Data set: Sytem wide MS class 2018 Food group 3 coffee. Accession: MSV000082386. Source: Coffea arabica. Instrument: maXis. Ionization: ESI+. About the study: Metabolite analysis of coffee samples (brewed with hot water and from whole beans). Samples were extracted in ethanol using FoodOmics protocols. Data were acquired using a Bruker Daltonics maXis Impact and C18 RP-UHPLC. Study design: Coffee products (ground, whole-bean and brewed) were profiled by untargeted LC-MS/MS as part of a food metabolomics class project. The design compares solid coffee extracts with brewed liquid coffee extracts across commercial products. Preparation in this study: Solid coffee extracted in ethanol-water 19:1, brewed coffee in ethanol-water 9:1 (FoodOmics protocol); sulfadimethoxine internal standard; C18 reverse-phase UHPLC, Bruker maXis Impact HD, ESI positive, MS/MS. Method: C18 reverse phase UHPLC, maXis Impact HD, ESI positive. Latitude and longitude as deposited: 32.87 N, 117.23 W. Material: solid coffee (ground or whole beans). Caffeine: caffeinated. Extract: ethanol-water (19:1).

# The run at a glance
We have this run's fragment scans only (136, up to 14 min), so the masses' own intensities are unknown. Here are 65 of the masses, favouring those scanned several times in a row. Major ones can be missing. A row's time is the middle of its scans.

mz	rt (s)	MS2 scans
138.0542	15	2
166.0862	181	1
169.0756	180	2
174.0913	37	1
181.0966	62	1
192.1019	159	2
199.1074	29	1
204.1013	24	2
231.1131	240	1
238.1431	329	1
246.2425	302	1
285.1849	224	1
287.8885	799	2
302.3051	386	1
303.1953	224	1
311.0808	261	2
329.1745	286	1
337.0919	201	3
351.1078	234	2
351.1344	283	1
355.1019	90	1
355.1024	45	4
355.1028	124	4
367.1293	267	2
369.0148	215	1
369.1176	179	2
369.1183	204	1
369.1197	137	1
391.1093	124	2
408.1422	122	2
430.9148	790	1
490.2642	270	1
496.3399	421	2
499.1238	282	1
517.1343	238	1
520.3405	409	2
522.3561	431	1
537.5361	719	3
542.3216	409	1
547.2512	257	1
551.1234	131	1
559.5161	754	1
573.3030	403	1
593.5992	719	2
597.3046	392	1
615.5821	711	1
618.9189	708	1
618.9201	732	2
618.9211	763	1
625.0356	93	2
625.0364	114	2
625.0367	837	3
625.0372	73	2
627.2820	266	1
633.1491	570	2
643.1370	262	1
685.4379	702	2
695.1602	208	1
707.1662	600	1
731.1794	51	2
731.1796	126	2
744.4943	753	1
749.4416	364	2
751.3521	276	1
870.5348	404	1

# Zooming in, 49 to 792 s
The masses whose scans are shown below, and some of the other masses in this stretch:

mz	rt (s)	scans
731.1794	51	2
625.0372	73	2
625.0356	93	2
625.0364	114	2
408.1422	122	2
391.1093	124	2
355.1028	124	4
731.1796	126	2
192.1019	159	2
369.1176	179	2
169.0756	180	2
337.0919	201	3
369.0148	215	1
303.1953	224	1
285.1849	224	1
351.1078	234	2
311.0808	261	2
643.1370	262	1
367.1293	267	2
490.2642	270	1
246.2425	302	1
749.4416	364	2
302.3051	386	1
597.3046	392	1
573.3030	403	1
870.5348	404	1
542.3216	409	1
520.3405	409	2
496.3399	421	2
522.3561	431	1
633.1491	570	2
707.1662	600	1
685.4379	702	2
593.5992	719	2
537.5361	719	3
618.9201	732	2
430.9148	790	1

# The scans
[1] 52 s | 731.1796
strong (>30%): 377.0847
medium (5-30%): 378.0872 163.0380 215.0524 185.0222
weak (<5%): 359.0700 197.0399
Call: The ion is C32H36NaO18+. Confidence 1.00.
Peak formulas, by exact mass:
  377.0847 C18H17O9+
  163.0380 C9H7O3+

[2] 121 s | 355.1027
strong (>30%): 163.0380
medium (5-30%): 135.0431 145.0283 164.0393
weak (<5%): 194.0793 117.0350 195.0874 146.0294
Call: Neutral formula C16H18O9 ([M+H]+); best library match Chlorogenic Acid, SMILES O=C(C=Cc1ccc(O)c(O)c1)OC1CC(O)(C(=O)O)CC(O)C1O. The isomer Cryptochlorogenic acid (O=C(C=Cc1ccc(O)c(O)c1)OC1C(O)CC(O)(C(=O)O)CC1O) fits about as well.
Peak formulas, by exact mass:
  163.0380 C9H7O3+
  145.0283 C9H5O2+
  135.0431 C8H7O2+

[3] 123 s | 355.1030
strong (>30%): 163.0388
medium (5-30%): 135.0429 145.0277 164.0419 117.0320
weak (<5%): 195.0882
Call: Chlorogenic Acid, C16H18O9, [M+H]+, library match (level 2). SMILES O=C(C=Cc1ccc(O)c(O)c1)OC1CC(O)(C(=O)O)CC(O)C1O Could also be Cryptochlorogenic acid (O=C(C=Cc1ccc(O)c(O)c1)OC1C(O)CC(O)(C(=O)O)CC1O).
Peak formulas, by exact mass:
  163.0388 C9H7O3+
  145.0277 C9H5O2+
  135.0429 C8H7O2+
  117.0320 C8H5O+

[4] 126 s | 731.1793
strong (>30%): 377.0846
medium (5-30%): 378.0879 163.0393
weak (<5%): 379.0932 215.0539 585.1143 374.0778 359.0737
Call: Appears at about the same time as scan 2, and together they fit one molecule, C16H18O9, as [M+H]+ there and [2M+Na]+ here. So this ion is probably C32H36NaO18+.
Peak formulas, by exact mass:
  377.0846 C18H17O9+

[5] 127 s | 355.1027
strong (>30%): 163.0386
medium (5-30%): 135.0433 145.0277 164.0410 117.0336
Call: C16H18O9, seen as [M+H]+. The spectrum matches Chlorogenic Acid, O=C(C=Cc1ccc(O)c(O)c1)OC1CC(O)(C(=O)O)CC(O)C1O (MSI level 2). Ambiguous: Cryptochlorogenic acid (O=C(C=Cc1ccc(O)c(O)c1)OC1C(O)CC(O)(C(=O)O)CC1O) fits too.
Peak formulas, by exact mass:
  163.0386 C9H7O3+
  145.0277 C9H5O2+
  135.0433 C8H7O2+
  117.0336 C8H5O+

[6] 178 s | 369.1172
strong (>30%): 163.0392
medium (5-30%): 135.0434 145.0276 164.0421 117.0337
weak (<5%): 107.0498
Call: C17H20O9, seen as [M+H]+. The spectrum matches Methyl chlorogenate, COC(=O)C1(O)CC(O)C(O)C(OC(=O)C=Cc2ccc(O)c(O)c2)C1 (MSI level 2). Isomers are not excluded.
Peak formulas, by exact mass:
  145.0276 C9H5O2+
  135.0434 C8H7O2+ from *C=Cc1ccc(O)c(O)c1
  117.0337 C8H5O+

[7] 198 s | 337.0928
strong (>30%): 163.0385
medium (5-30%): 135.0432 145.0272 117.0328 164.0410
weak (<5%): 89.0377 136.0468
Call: C16H17O8+; most likely C16H16O8 as [M+H]+. No structure assigned. Confidence 0.81. Class: Cinnamic acids and derivatives.
Peak formulas, by exact mass:
  163.0385 C9H7O3+
  145.0272 C9H5O2+
  135.0432 C8H7O2+
  117.0328 C8H5O+
Structure candidates for C16H16O8 [M+H]+, most likely first:
  Dactylifric acid, O=C(C=Cc1ccc(O)c(O)c1)OC1C=C(C(=O)O)CC(O)C1O (0.14)
  3-Caffeoylquinic acid lactone, O=C(C=Cc1ccc(O)c(O)c1)OC1CC2(O)CC(OC2=O)C1O (0.09)
  4-o-caffeoylshikimic acid, O=C(C=Cc1ccc(O)c(O)c1)OC1C(O)C=C(C(=O)O)CC1O (0.07)
  O=C(C=Cc1ccc(O)c(O)c1)OC12CC(O)C(O)C(C1)OC2=O (0.05)
  something else (0.65)

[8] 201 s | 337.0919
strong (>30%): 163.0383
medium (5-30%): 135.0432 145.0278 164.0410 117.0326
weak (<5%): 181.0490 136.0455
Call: C16H17O8+; most likely C16H16O8 as [M+H]+. No structure assigned. Confidence 0.81.
Peak formulas, by exact mass:
  163.0383 C9H7O3+
  145.0278 C9H5O2+
  135.0432 C8H7O2+
  117.0326 C8H5O+
Structure candidates for C16H16O8 [M+H]+, most likely first:
  Dactylifric acid, O=C(C=Cc1ccc(O)c(O)c1)OC1C=C(C(=O)O)CC(O)C1O (0.14)
  3-Caffeoylquinic acid lactone, O=C(C=Cc1ccc(O)c(O)c1)OC1CC2(O)CC(OC2=O)C1O (0.09)
  4-o-caffeoylshikimic acid, O=C(C=Cc1ccc(O)c(O)c1)OC1C(O)C=C(C(=O)O)CC1O (0.07)
  O=C(C=Cc1ccc(O)c(O)c1)OC12CC(O)C(O)C(C1)OC2=O (0.05)
  something else (0.65)

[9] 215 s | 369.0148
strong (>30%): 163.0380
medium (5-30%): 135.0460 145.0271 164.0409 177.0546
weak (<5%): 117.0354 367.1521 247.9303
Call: Candidate ion formulas, none certain: C12H14KN2O7S+, score 0.14. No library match.

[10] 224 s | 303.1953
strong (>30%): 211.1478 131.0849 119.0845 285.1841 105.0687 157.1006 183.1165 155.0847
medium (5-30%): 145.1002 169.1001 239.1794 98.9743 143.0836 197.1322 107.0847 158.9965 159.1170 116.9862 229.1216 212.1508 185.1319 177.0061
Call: The ion is C19H27O3+. Confidence 1.00.
Peak formulas, by exact mass:
  285.1841 C19H25O2+
  229.1216 C15H17O2+
  185.1319 C14H17+
  183.1165 C14H15+
  169.1001 C13H13+
  157.1006 C12H13+
  155.0847 C12H11+
  145.1002 C11H13+
  143.0836 C11H11+
  131.0849 C10H11+
  119.0845 C9H11+
  107.0847 C8H11+
  105.0687 C8H9+

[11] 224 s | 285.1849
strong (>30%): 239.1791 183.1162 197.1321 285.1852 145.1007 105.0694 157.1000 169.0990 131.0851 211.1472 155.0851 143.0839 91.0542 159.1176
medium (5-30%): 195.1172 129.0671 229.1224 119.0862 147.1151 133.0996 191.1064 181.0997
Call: Low-mass fragments fit 157.1000 C12H13+, 155.0851 C12H11+, 147.1151 C11H15+, 145.1007 C11H13+, 143.0839 C11H11+, 133.0996 C10H13+, 131.0851 C10H11+, 105.0694 C8H9+, 91.0542 C7H7+. Possible markers: 91.0542 (benzyl or tropylium). No confident formula. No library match.

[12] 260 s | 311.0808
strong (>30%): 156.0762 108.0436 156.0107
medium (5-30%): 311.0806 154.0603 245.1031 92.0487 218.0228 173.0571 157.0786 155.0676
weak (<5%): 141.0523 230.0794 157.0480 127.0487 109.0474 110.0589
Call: Likely Sulfadimethoxine, COc1cc(NS(=O)(=O)c2ccc(N)cc2)nc(OC)n1 (C12H14N4O4S, [M+H]+). Confidence 0.79.
Peak formulas, by exact mass:
  311.0806 C12H15N4O4S+ precursor
  156.0762 C6H10N3O2+ from *Nc1cc(OC)nc(OC)n1
  156.0107 C6H6NO2S+ from *S(=O)(=O)c1ccc(N)cc1
  154.0603 C6H8N3O2+ from *Nc1cc(OC)nc(OC)n1
  108.0436 C6H6NO+
  92.0487 C6H6N+ from *c1ccc(N)cc1
Structure candidates for C12H14N4O4S [M+H]+, most likely first:
  Sulfadimethoxine, COc1cc(NS(=O)(=O)c2ccc(N)cc2)nc(OC)n1 (0.79)
  sulphamoprine, COc1cc(OC)nc(NS(=O)(=O)c2ccc(N)cc2)n1 (0.09)
  Sulfadoxine, COc1ncnc(NS(=O)(=O)c2ccc(N)cc2)c1OC (0.05)
  something else (0.07)

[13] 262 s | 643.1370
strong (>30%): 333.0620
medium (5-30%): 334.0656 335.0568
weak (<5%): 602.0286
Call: Appears at about the same time as scan 12, and together they fit one molecule, C12H14N4O4S, as [M+H]+ there and [2M+Na]+ here. So this ion is probably C24H28N8NaO8S2+.

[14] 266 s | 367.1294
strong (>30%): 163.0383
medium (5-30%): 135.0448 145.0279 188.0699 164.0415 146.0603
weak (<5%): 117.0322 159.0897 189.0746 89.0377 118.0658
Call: Level 2: N-Caffeoyltryptophan | C20H18N2O5 | [M+H]+ | O=C(C=Cc1ccc(O)c(O)c1)NC(Cc1c[nH]c2ccccc12)C(=O)O.
Peak formulas, by exact mass:
  188.0699 C11H10NO2+ from *C(Cc1c[nH]c2ccccc12)C(=O)O
  163.0383 C9H7O3+ caffeoyl acylium
  159.0897 C10H11N2+ tryptophan immonium
  145.0279 C9H5O2+
  117.0322 C8H5O+
  89.0377 C7H5+

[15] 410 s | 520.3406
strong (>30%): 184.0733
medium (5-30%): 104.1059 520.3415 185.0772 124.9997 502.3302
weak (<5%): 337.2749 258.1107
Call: lysophosphatidylcholine; LPC 18:2; C26H50NO7P; [M+H]+. The chain is known only by its carbons and double bonds.
Peak formulas, by exact mass:
  520.3415 C26H51NO7P+ precursor
  124.9997 C2H6O4P+
  104.1059 C5H14NO+

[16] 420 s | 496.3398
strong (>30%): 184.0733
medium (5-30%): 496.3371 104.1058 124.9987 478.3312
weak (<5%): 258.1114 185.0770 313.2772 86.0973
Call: Fragments are those of a lysophosphatidylcholine. Mass fits LPC 16:0, C24H50NO7P, as [M+H]+.
Peak formulas, by exact mass:
  496.3371 C24H51NO7P+ precursor
  124.9987 C2H6O4P+
  104.1058 C5H14NO+

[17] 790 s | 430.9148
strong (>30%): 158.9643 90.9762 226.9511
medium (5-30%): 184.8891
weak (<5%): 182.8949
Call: Likely salt cluster ion. Confidence 0.84.

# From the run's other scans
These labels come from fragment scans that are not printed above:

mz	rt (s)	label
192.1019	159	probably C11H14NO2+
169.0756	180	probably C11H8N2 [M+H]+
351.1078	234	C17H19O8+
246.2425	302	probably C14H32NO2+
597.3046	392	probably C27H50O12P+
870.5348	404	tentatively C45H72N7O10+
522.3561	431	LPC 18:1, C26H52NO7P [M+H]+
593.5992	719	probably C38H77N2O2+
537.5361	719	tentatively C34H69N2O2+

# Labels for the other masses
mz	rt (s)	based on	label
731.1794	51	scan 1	C32H36NaO18+
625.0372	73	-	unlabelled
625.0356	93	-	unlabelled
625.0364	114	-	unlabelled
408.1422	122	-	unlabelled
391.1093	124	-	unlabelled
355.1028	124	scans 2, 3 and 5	putatively Chlorogenic Acid or an isomer, C16H18O9 [M+H]+
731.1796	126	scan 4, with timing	probably [2M+Na]+ of the molecule that gives 355.1028 (putatively Chlorogenic Acid or an isomer)
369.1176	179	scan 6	putatively Methyl chlorogenate, C17H20O9 [M+H]+
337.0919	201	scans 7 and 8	probably C16H16O8 [M+H]+
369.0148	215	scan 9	unlabelled
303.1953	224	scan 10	C19H27O3+
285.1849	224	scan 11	unlabelled
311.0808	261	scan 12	likely Sulfadimethoxine, C12H14N4O4S [M+H]+, often an added standard
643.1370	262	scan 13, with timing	probably [2M+Na]+ of the molecule that gives 311.0808 (likely Sulfadimethoxine), often an added standard
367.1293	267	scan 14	putatively N-Caffeoyltryptophan, C20H18N2O5 [M+H]+
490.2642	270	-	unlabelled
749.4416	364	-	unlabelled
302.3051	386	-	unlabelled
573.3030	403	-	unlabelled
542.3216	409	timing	probably [M+Na]+ of the molecule that gives 520.3405 (LPC 18:2)
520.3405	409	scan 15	LPC 18:2, C26H50NO7P [M+H]+
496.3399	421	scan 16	LPC 16:0, C24H50NO7P [M+H]+
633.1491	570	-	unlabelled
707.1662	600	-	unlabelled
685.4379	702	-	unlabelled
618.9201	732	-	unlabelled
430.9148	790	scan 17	probably a salt cluster ion

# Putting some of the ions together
- At 124 s, 2 masses probably come from one molecule, putatively Chlorogenic Acid or an isomer (C16H18O9): 355.1028 [M+H]+ and 731.1796 [2M+Na]+.
- At 261 s, 2 masses probably come from one molecule, likely Sulfadimethoxine (C12H14N4O4S), often an added standard: 311.0808 [M+H]+ and 643.1370 [2M+Na]+.
- At 409 s, 2 masses probably come from one molecule, LPC 18:2 (C26H50NO7P): 520.3405 [M+H]+ and 542.3216 [M+Na]+.